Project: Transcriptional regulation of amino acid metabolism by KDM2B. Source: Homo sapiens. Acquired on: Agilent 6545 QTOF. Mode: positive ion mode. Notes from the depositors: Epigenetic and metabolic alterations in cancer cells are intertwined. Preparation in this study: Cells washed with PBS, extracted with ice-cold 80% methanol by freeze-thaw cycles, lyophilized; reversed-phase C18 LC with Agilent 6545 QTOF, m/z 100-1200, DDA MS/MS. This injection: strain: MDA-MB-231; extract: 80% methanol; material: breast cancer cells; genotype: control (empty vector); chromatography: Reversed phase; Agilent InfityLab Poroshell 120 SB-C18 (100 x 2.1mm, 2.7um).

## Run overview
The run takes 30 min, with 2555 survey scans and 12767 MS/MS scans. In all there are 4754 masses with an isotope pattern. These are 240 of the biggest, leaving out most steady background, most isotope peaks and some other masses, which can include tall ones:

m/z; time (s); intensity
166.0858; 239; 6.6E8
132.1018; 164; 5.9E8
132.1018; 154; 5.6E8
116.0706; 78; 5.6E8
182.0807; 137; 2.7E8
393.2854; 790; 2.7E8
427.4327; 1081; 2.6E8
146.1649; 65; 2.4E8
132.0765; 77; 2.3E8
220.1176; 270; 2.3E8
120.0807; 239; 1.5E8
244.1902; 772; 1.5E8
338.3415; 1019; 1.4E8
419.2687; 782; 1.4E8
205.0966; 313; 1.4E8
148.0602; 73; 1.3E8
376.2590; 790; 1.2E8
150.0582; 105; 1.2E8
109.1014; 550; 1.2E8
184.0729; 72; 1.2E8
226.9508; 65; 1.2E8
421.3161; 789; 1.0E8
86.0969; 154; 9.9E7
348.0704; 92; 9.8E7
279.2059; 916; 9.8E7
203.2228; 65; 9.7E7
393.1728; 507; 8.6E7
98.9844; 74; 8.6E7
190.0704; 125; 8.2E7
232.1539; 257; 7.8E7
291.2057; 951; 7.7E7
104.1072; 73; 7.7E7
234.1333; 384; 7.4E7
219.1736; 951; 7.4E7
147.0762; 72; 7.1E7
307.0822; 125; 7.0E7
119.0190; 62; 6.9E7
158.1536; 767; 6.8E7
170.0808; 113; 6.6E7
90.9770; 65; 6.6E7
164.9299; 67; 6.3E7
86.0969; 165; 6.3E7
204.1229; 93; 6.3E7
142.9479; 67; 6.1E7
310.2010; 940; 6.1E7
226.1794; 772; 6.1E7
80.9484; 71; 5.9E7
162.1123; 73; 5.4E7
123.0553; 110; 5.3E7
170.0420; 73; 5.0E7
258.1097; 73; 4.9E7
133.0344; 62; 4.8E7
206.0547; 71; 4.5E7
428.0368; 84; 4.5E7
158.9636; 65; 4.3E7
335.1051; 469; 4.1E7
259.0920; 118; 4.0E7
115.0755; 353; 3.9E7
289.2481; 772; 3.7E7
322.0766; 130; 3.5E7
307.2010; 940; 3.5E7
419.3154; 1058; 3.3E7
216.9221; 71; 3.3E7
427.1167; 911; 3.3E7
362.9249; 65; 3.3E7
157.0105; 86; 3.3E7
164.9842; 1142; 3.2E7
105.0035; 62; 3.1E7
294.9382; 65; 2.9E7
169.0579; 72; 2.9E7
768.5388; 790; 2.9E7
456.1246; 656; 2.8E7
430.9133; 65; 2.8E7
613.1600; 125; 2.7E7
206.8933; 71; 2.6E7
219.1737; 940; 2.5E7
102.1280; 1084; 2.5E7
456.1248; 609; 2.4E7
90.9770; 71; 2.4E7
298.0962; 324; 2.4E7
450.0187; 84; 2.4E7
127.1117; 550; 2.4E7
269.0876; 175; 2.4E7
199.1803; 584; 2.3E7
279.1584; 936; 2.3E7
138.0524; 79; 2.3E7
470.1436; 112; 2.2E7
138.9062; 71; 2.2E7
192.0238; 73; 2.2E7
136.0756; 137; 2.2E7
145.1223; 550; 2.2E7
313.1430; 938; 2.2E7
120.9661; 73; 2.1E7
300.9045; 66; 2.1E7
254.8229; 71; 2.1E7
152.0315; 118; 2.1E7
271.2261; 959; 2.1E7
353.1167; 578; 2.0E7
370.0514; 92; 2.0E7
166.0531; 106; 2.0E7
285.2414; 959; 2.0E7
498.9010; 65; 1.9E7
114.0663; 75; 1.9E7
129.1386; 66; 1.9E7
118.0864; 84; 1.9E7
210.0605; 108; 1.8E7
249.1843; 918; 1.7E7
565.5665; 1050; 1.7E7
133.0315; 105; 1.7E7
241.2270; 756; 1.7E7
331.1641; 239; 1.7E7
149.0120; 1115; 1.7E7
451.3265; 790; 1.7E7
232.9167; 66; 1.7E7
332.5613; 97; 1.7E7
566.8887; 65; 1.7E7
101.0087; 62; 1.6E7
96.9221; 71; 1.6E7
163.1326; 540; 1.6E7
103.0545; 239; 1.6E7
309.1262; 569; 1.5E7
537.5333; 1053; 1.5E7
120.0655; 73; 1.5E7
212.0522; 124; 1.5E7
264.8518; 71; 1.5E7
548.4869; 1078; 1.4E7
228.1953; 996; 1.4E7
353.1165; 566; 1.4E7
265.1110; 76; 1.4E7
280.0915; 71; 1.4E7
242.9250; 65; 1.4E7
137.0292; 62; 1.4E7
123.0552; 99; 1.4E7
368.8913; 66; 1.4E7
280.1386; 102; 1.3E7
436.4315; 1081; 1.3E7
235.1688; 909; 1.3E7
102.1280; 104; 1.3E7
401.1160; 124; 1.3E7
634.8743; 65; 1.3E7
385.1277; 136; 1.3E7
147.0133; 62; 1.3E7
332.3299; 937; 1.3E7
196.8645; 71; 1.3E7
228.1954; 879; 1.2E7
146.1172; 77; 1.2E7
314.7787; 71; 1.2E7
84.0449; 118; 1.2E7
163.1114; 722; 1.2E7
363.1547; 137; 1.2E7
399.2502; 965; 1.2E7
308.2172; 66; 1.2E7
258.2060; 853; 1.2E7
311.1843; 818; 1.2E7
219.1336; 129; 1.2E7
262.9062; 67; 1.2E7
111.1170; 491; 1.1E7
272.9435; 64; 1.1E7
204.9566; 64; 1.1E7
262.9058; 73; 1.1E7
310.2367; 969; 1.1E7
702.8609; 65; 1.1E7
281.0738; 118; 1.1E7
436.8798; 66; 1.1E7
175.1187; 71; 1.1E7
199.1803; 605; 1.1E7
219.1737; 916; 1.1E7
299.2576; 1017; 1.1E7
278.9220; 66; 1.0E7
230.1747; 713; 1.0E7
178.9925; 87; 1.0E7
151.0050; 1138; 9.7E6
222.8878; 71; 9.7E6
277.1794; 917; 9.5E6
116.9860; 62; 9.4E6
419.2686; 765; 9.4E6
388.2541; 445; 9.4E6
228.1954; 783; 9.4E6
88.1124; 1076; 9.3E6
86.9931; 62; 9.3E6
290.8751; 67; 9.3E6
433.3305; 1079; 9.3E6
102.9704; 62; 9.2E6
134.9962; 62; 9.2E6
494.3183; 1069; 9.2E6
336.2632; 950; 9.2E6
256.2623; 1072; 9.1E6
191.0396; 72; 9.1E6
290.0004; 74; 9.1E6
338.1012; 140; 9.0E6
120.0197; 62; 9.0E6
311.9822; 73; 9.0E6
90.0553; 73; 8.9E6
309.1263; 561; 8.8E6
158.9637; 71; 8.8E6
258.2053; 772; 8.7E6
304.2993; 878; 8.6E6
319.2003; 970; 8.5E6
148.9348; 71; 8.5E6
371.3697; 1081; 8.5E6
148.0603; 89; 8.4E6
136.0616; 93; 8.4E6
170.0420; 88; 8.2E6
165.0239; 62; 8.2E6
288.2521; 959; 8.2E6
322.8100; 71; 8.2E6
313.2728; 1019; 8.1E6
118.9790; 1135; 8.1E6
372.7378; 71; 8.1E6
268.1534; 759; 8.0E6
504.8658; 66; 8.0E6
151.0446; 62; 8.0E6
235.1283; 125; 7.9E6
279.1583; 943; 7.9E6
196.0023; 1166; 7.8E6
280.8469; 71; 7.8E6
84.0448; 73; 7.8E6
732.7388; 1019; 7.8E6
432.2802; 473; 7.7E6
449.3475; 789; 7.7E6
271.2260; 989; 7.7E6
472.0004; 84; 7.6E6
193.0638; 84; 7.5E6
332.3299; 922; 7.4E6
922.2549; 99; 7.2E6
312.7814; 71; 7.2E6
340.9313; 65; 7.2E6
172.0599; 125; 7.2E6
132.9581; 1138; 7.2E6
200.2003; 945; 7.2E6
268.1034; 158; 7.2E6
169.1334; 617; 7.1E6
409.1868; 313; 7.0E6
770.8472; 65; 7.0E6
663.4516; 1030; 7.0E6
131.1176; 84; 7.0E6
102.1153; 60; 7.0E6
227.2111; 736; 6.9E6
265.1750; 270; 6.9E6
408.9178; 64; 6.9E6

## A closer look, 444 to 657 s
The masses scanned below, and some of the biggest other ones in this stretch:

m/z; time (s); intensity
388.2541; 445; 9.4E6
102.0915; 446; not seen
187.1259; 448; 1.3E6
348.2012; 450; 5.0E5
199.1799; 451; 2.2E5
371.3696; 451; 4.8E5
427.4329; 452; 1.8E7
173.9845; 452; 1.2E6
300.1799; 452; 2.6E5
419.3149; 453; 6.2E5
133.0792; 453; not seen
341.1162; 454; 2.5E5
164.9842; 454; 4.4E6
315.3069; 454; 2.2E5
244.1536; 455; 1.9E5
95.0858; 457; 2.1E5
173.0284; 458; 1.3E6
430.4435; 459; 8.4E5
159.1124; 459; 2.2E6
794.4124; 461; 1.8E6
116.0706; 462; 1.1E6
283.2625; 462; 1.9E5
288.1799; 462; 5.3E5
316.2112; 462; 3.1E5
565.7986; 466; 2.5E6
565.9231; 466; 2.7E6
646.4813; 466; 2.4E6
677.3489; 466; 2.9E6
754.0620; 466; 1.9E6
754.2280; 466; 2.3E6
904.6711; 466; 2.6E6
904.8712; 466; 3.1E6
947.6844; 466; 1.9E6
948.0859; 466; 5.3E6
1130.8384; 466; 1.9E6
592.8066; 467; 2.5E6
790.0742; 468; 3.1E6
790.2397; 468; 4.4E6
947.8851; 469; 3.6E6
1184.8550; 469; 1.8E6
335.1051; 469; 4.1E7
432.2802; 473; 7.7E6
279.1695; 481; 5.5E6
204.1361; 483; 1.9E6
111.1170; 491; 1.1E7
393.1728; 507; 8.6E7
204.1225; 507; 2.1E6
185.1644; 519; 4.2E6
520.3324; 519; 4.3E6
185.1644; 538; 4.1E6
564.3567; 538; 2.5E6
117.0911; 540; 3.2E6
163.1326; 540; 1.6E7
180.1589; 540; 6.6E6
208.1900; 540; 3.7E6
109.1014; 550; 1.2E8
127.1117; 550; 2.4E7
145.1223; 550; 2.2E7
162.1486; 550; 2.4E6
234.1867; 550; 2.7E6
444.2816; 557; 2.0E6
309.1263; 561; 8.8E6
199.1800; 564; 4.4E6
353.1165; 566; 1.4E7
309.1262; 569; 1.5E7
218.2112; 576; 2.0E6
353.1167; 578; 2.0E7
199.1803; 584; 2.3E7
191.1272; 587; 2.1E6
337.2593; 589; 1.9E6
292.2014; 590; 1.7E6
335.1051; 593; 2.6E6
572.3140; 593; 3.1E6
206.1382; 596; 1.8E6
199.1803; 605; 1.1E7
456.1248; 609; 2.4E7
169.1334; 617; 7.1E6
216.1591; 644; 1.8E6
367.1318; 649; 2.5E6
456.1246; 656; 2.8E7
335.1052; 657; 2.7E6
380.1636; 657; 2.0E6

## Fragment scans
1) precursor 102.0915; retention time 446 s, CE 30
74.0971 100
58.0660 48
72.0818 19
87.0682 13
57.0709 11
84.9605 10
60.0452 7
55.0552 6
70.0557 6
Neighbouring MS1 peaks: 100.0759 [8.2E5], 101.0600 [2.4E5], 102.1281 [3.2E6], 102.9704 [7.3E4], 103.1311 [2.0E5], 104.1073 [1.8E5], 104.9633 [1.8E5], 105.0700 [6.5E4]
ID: Ion formula probably C5H12NO+. Confidence 0.84.
Assigned peaks: 74.0971 C4H12N+; 72.0818 C4H10N+; 60.0452 C2H6NO+; 58.0660 C3H8N+; 57.0709 C4H9+; 55.0552 C4H7+

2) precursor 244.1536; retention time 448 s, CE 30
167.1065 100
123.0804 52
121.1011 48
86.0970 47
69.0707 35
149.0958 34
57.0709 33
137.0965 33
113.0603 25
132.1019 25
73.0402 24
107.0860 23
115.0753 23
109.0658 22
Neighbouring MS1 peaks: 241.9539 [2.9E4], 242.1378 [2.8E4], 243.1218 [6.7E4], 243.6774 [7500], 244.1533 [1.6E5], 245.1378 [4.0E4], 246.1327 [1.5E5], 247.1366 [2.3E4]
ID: Composition C12H22NO4+; not identified further. Confidence 1.00.
Assigned peaks: 167.1065 C10H15O2+; 149.0958 C10H13O+; 137.0965 C9H13O+; 123.0804 C8H11O+; 121.1011 C9H13+; 115.0753 C6H11O2+; 113.0603 C6H9O2+; 109.0658 C7H9O+; 107.0860 C8H11+; 69.0707 C5H9+; 57.0709 C4H9+

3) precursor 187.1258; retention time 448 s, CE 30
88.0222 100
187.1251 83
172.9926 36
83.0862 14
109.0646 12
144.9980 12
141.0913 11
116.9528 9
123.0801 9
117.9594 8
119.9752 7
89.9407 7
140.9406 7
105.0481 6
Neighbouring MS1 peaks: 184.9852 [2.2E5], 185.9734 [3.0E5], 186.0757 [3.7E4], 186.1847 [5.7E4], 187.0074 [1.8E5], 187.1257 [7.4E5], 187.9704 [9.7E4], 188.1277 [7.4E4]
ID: Small ions: 83.0862 C6H11+. No formula scored well. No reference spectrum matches.

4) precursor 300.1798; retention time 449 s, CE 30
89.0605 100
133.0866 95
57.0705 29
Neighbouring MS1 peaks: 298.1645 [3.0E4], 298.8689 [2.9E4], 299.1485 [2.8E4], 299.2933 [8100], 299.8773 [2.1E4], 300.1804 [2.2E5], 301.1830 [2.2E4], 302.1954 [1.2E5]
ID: Composition C15H26NO5+; not identified further. Confidence 0.99.
Assigned peaks: 133.0866 C6H13O3+; 89.0605 C4H9O2+; 57.0705 C4H9+

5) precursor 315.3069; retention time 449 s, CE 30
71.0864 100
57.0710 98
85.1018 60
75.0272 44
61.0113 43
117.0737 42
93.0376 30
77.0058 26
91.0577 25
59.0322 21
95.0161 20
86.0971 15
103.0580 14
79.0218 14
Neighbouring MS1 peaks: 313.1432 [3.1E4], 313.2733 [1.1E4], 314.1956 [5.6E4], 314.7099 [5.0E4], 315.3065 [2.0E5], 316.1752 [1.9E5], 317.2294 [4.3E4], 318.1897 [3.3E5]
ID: Small ions: 86.0971 C5H12N+, 85.1018 C6H13+. No formula scored well. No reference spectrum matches.

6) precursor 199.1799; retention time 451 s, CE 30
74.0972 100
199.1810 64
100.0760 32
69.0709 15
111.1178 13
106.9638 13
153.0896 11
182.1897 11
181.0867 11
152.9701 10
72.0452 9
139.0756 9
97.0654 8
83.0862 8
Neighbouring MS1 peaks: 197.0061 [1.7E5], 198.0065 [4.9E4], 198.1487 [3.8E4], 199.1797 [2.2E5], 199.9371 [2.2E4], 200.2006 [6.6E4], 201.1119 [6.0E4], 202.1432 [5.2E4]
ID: C11H23N2O+; most likely C11H22N2O as [M+H]+. No structure assigned. Confidence 0.91.
Assigned peaks: 199.1810 precursor; 111.1178 C8H15+; 100.0760 C5H10NO+; 97.0654 C6H9O+; 83.0862 C6H11+; 74.0972 C4H12N+; 72.0452 C3H6NO+; 69.0709 C5H9+
Possible structures for C11H22N2O [M+H]+ (probability): 3-cyclohexyl-1,1-diethylurea, CCN(CC)C(=O)NC1CCCCC1 (0.16); something else (0.84)

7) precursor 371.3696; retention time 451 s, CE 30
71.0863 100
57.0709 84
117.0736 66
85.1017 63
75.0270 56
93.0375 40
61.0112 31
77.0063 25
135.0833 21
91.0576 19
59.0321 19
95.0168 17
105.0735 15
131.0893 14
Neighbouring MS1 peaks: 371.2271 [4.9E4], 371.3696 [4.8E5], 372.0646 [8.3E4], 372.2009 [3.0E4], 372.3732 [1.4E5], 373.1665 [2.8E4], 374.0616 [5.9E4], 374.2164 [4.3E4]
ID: Small ions: 85.1017 C6H13+, 71.0863 C5H11+. No formula scored well. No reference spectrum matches.

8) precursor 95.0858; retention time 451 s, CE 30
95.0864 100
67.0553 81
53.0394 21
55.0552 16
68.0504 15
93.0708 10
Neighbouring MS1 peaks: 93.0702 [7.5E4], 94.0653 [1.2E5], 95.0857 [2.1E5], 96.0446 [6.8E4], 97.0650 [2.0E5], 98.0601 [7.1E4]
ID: Mass differences fit C2H4 to 67.0553, C3H6 to 53.0394. No formula scored well. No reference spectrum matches.

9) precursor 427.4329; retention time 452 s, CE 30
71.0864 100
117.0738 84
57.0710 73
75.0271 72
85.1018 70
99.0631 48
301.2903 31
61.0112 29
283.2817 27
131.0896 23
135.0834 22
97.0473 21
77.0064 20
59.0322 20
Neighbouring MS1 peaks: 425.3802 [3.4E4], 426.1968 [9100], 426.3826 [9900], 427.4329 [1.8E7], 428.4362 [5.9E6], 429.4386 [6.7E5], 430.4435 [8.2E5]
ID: Small ions: 85.1018 C6H13+. No formula scored well. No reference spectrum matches.

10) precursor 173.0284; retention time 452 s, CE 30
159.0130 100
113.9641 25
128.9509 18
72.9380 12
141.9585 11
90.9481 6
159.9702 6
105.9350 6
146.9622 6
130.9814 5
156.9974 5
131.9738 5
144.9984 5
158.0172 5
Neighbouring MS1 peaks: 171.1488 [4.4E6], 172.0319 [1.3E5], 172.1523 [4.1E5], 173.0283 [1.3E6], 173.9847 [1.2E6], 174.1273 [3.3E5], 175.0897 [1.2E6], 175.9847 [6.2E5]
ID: Likely inorganic or metal-containing ion. Confidence 0.80.

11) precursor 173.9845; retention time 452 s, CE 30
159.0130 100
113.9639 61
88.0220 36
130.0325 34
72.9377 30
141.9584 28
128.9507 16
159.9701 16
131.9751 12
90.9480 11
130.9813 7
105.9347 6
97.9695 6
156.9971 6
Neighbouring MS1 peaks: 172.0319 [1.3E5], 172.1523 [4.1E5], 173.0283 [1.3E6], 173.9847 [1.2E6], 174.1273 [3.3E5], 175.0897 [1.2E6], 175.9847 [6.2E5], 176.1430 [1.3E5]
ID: Likely inorganic or metal-containing ion. Confidence 0.80.

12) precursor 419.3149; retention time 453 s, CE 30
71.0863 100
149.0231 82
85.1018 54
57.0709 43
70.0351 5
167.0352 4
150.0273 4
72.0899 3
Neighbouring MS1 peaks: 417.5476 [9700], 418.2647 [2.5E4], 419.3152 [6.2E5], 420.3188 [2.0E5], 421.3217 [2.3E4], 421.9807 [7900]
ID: Small ions: 85.1018 C6H13+, 71.0863 C5H11+. No formula scored well. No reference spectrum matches.

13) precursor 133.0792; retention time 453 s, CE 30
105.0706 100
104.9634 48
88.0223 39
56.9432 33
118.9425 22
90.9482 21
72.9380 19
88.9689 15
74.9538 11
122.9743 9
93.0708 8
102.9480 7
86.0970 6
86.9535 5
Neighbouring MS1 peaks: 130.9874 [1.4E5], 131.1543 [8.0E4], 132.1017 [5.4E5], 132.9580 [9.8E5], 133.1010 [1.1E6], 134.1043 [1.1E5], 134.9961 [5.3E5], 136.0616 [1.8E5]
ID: Ion formula probably C5H13N2S+. Some main peaks are unassigned, so the spectrum may be mixed.

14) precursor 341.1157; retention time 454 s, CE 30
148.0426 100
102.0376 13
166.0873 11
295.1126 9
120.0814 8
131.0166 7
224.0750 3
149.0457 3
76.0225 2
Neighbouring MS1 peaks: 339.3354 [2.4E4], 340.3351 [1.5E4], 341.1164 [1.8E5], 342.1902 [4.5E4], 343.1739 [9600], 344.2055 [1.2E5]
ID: C15H21N2O5S+; most likely C15H20N2O5S as [M+H]+. No structure assigned. Confidence 1.00. Class: Carboxylic acids and derivatives.
Assigned peaks: 295.1126 C14H19N2O3S+; 166.0873 C9H12NO2+; 148.0426 C5H10NO2S+; 131.0166 C5H7O2S+; 120.0814 C8H10N+; 102.0376 C4H8NS+
Possible structures for C15H20N2O5S [M+H]+ (probability): CC(NC(CS)C(=O)O)C(=O)NC(Cc1ccccc1)C(=O)O (in silico) (0.07); CC(NC(CS)C(=O)NC(Cc1ccccc1)C(=O)O)C(=O)O (in silico) (0.06); something else (0.87)

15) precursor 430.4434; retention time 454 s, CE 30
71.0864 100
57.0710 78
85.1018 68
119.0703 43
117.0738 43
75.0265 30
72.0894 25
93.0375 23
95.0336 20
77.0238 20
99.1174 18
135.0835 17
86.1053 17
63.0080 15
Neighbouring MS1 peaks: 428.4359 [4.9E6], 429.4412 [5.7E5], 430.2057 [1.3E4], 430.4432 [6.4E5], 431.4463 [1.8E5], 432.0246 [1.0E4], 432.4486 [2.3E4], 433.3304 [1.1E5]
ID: Small ions: 119.0703 C5H11O3+, 99.1174 C7H15+, 85.1018 C6H13+, 77.0238 C2H5O3+. No formula scored well. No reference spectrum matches.

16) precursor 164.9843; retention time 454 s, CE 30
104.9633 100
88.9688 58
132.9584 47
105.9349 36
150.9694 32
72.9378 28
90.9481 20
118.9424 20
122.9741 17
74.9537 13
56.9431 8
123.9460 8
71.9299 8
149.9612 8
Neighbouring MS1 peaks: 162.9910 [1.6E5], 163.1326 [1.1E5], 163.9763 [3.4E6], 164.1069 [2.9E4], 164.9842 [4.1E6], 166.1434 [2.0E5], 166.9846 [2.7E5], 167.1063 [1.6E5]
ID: Likely inorganic or metal-containing ion. Confidence 0.80.

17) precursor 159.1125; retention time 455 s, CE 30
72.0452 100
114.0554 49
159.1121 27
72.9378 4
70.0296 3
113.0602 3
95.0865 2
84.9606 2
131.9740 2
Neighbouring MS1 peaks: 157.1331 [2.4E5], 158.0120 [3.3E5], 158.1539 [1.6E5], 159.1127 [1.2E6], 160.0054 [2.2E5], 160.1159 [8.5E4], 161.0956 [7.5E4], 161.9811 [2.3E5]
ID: Tentatively N,N-dimethylmorpholine-4-carboxamide, CN(C)C(=O)N1CCOCC1 or a related isomer (C7H14N2O2, [M+H]+). Confidence 0.51.
Assigned peaks: 159.1121 precursor; 114.0554 C5H8NO2+; 72.0452 C3H6NO+
Possible structures for C7H14N2O2 [M+H]+ (probability): N,N-dimethylmorpholine-4-carboxamide, CN(C)C(=O)N1CCOCC1 (0.40); something else (0.60)

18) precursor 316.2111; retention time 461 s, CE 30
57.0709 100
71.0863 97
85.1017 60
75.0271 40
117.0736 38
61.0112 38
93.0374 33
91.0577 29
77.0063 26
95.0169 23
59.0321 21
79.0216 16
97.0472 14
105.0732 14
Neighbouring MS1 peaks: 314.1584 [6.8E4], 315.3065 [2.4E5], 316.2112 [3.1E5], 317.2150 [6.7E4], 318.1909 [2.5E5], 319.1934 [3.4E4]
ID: Composition C16H30NO5+; not identified further. A better scan would help confirm this. Some main peaks are unassigned, so the spectrum may be mixed.

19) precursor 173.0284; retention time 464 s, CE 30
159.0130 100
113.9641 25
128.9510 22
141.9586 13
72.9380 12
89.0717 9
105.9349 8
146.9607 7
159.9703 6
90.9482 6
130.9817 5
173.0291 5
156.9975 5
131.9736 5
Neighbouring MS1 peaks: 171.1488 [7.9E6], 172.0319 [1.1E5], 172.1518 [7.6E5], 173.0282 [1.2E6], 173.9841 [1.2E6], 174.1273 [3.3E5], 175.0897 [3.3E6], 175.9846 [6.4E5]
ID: Likely inorganic or metal-containing ion. Confidence 0.80.

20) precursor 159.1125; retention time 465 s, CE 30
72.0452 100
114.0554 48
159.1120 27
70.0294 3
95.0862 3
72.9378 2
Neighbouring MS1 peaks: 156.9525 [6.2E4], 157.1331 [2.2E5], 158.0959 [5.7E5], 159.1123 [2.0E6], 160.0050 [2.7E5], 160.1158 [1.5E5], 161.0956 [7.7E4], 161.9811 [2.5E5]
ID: Tentatively N,N-dimethylmorpholine-4-carboxamide, CN(C)C(=O)N1CCOCC1 or a related isomer (C7H14N2O2, [M+H]+). Confidence 0.51.
Assigned peaks: 159.1120 precursor; 114.0554 C5H8NO2+; 72.0452 C3H6NO+
Possible structures for C7H14N2O2 [M+H]+ (probability): N,N-dimethylmorpholine-4-carboxamide, CN(C)C(=O)N1CCOCC1 (0.40); something else (0.60)

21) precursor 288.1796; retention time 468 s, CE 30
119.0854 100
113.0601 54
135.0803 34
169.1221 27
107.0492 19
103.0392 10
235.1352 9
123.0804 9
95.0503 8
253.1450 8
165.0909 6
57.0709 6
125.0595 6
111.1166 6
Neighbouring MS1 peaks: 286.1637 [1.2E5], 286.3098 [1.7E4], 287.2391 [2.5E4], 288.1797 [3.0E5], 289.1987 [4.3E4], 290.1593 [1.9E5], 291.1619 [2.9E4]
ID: C14H26NO5+; most likely C14H22O5 as [M+NH4]+. No structure assigned. Confidence 0.75.
Assigned peaks: 253.1450 C14H21O4+; 169.1221 C10H17O2+; 135.0803 C9H11O+; 125.0595 C7H9O2+; 123.0804 C8H11O+; 119.0854 C9H11+; 113.0601 C6H9O2+; 111.1166 C8H15+; 107.0492 C7H7O+; 103.0392 C4H7O3+; 95.0503 C6H7O+; 57.0709 C4H9+

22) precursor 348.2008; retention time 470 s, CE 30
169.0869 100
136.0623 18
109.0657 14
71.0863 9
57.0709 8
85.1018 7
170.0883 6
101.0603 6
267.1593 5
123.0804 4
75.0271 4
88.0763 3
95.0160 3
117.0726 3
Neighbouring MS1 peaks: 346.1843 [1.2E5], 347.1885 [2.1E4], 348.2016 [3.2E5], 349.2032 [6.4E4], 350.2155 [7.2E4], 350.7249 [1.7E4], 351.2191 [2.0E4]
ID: Ion formula probably C16H30NO7+. Confidence 0.55.
Assigned peaks: 267.1593 C15H23O4+; 169.0869 C9H13O3+; 109.0657 C7H9O+; 101.0603 C5H9O2+; 85.1018 C6H13+; 71.0863 C5H11+; 57.0709 C4H9+

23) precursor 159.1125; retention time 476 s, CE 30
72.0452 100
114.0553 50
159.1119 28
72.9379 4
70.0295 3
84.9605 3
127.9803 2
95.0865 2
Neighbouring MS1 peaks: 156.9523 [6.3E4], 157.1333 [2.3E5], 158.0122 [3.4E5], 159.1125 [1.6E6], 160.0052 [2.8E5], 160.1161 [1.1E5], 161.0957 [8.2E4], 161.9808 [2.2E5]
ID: Tentatively N,N-dimethylmorpholine-4-carboxamide, CN(C)C(=O)N1CCOCC1 or a related isomer (C7H14N2O2, [M+H]+). Confidence 0.51.
Assigned peaks: 159.1119 precursor; 114.0553 C5H8NO2+; 72.0452 C3H6NO+
Possible structures for C7H14N2O2 [M+H]+ (probability): N,N-dimethylmorpholine-4-carboxamide, CN(C)C(=O)N1CCOCC1 (0.40); something else (0.60)

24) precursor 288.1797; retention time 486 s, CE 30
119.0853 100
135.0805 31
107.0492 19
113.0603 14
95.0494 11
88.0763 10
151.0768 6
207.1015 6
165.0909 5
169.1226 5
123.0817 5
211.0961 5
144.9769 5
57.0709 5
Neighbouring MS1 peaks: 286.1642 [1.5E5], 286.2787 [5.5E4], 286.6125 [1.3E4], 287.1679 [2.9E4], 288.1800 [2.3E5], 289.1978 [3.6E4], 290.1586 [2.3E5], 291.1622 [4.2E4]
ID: C14H26NO5+; most likely C14H22O5 as [M+NH4]+. No structure assigned. Confidence 0.83.
Assigned peaks: 207.1015 C12H15O3+; 169.1226 C10H17O2+; 151.0768 C9H11O2+; 135.0805 C9H11O+; 123.0817 C8H11O+; 119.0853 C9H11+; 113.0603 C6H9O2+; 107.0492 C7H7O+; 95.0494 C6H7O+; 57.0709 C4H9+

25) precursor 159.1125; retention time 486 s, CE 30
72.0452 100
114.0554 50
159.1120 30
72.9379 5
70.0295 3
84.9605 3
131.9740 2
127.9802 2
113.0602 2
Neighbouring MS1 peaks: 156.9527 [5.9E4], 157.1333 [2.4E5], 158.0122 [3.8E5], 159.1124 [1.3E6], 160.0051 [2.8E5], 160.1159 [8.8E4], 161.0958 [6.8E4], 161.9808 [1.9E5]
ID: Tentatively N,N-dimethylmorpholine-4-carboxamide, CN(C)C(=O)N1CCOCC1 or a related isomer (C7H14N2O2, [M+H]+). Confidence 0.51.
Assigned peaks: 159.1120 precursor; 114.0554 C5H8NO2+; 72.0452 C3H6NO+
Possible structures for C7H14N2O2 [M+H]+ (probability): N,N-dimethylmorpholine-4-carboxamide, CN(C)C(=O)N1CCOCC1 (0.40); something else (0.60)

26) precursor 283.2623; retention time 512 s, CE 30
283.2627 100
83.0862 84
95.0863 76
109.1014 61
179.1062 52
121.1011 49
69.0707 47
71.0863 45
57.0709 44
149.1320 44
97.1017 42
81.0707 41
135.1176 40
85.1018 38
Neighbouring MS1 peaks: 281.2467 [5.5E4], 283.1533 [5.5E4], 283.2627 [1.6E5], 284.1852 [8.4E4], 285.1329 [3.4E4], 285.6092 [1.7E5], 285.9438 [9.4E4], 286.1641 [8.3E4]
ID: C18H35O2+; most likely C18H34O2 as [M+H]+. No structure assigned. Confidence 0.76.
Assigned peaks: 283.2627 precursor; 149.1320 C11H17+; 135.1176 C10H15+; 121.1011 C9H13+; 109.1014 C8H13+; 97.1017 C7H13+; 95.0863 C7H11+; 85.1018 C6H13+; 83.0862 C6H11+; 81.0707 C6H9+; 71.0863 C5H11+; 69.0707 C5H9+; 57.0709 C4H9+

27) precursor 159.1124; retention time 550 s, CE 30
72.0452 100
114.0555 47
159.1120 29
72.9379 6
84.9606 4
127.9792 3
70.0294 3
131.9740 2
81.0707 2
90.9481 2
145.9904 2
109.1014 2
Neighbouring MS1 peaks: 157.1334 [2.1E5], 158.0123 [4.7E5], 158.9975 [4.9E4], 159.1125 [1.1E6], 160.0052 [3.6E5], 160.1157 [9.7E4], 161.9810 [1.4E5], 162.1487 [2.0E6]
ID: Tentatively N,N-dimethylmorpholine-4-carboxamide, CN(C)C(=O)N1CCOCC1 (C7H14N2O2, [M+H]+). Confidence 0.55.
Assigned peaks: 159.1120 precursor; 114.0555 C5H8NO2+; 72.0452 C3H6NO+
Possible structures for C7H14N2O2 [M+H]+ (probability): N,N-dimethylmorpholine-4-carboxamide, CN(C)C(=O)N1CCOCC1 (0.55); something else (0.45)

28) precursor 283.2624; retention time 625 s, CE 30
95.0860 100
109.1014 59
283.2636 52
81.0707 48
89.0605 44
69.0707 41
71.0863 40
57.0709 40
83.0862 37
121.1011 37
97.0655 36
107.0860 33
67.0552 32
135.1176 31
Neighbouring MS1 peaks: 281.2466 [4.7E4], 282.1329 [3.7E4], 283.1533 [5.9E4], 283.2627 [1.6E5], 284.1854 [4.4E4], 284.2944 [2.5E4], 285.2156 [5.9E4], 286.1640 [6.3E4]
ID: C18H35O2+; most likely C18H34O2 as [M+H]+. No structure assigned. Confidence 0.77.
Assigned peaks: 283.2636 precursor; 135.1176 C10H15+; 121.1011 C9H13+; 109.1014 C8H13+; 107.0860 C8H11+; 97.0655 C6H9O+; 95.0860 C7H11+; 83.0862 C6H11+; 81.0707 C6H9+; 71.0863 C5H11+; 69.0707 C5H9+; 67.0552 C5H7+; 57.0709 C4H9+

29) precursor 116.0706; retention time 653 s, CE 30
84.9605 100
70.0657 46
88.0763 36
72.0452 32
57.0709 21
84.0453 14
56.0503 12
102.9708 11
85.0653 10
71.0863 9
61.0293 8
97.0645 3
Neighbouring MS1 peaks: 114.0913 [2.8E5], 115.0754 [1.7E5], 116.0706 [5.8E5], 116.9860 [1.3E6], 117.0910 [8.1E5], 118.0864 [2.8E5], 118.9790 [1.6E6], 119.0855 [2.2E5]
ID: C5H10NO2+; most likely C5H9NO2 as [M+H]+. No structure assigned. Confidence 0.85.
Assigned peaks: 88.0763 C4H10NO+; 84.0453 C4H6NO+; 72.0452 C3H6NO+; 70.0657 C4H8N+; 61.0293 C2H5O2+; 57.0709 C4H9+; 56.0503 C3H6N+

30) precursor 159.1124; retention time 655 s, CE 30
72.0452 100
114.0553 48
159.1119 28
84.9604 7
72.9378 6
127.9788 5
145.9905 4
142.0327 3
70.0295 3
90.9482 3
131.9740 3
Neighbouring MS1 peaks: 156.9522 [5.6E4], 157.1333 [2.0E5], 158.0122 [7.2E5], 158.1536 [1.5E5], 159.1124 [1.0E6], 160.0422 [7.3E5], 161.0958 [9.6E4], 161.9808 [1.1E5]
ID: Tentatively N,N-dimethylmorpholine-4-carboxamide, CN(C)C(=O)N1CCOCC1 (C7H14N2O2, [M+H]+). Confidence 0.55.
Assigned peaks: 159.1119 precursor; 114.0553 C5H8NO2+; 72.0452 C3H6NO+
Possible structures for C7H14N2O2 [M+H]+ (probability): N,N-dimethylmorpholine-4-carboxamide, CN(C)C(=O)N1CCOCC1 (0.55); something else (0.45)

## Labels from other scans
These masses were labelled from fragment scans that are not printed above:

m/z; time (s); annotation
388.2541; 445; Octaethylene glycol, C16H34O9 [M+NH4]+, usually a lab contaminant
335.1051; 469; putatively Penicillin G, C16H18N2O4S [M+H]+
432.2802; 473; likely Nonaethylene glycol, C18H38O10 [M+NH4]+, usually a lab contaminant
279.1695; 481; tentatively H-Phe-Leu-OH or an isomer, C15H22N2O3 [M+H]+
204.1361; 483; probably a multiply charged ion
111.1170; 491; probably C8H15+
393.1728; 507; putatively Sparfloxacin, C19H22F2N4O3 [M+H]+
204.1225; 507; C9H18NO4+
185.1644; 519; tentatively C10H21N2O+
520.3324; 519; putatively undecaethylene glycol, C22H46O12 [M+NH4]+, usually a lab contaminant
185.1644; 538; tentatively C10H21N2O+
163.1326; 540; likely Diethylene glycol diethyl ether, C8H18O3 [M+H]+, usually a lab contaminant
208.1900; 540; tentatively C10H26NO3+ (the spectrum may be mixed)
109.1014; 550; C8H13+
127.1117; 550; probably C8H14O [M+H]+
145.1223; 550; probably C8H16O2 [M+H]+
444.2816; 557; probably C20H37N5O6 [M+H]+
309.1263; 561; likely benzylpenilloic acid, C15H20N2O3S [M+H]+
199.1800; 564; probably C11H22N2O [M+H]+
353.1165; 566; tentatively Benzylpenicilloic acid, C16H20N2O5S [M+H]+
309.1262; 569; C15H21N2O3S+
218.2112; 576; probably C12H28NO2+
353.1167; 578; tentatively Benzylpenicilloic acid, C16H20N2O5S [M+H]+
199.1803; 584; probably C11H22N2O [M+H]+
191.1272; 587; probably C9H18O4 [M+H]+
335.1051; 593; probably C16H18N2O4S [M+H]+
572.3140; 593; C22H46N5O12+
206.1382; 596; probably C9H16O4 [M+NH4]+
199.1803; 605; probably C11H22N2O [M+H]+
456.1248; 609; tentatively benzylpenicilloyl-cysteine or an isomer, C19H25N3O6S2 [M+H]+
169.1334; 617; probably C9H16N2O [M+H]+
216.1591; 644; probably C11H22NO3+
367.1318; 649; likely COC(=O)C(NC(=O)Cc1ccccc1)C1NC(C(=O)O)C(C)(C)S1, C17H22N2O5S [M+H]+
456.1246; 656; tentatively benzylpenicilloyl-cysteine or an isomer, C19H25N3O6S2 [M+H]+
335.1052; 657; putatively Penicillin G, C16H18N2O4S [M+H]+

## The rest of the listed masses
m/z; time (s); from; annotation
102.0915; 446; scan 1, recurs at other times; tentatively C5H12NO+ (not in the survey scan, so doubtful) (perhaps background, or a peak's tail)
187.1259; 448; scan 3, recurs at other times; unlabelled (perhaps background, or a peak's tail)
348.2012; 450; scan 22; tentatively C16H30NO7+
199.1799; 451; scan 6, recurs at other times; probably C11H22N2O [M+H]+ (perhaps background, or a peak's tail)
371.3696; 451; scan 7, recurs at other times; unlabelled (perhaps background, or a peak's tail)
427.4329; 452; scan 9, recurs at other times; unlabelled (perhaps background, or a peak's tail)
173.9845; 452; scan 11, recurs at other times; probably an inorganic or metal-containing ion (perhaps background, or a peak's tail)
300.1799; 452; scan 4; C15H26NO5+
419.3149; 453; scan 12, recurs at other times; unlabelled (perhaps background, or a peak's tail)
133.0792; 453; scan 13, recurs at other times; tentatively C5H13N2S+ (the spectrum may be mixed) (not in the survey scan, so doubtful) (perhaps background, or a peak's tail)
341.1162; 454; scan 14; probably C15H20N2O5S [M+H]+
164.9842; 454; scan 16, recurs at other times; probably an inorganic or metal-containing ion (perhaps background, or a peak's tail)
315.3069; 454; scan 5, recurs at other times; unlabelled (perhaps background, or a peak's tail)
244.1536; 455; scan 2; C12H22NO4+
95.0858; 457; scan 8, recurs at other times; unlabelled (perhaps background, or a peak's tail)
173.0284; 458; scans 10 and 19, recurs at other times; probably an inorganic or metal-containing ion (perhaps background, or a peak's tail)
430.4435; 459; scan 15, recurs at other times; unlabelled (perhaps background, or a peak's tail)
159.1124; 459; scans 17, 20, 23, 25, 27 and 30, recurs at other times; tentatively N,N-dimethylmorpholine-4-carboxamide or an isomer, C7H14N2O2 [M+H]+ (perhaps background, or a peak's tail)
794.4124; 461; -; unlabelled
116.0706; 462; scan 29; probably C5H9NO2 [M+H]+
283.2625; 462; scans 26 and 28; probably C18H34O2 [M+H]+
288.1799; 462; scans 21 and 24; probably C14H22O5 [M+NH4]+
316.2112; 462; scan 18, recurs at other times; probably C16H30NO5+ (the spectrum may be mixed) (perhaps background, or a peak's tail)
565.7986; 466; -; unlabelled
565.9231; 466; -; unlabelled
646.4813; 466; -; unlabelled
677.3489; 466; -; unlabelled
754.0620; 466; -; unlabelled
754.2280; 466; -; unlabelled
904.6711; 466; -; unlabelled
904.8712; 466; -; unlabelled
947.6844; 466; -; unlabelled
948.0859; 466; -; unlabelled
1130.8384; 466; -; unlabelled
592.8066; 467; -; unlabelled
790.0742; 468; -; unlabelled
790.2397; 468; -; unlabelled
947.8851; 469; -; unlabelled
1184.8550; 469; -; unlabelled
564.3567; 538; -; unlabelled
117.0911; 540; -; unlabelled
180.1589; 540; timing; probably [M+NH4]+ of the molecule that gives 163.1326 (likely Diethylene glycol diethyl ether), usually a lab contaminant
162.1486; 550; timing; probably [M+NH4]+ of the molecule that gives 145.1223 (C8H16O2)
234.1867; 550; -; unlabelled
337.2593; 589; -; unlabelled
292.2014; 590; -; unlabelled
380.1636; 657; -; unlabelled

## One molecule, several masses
- At 540 s, 2 masses probably come from one molecule, likely Diethylene glycol diethyl ether (C8H18O3), usually a lab contaminant: 163.1326 [M+H]+ and 180.1589 [M+NH4]+.
- At 550 s, 2 masses probably come from one molecule, C8H16O2: 145.1223 [M+H]+ and 162.1486 [M+NH4]+.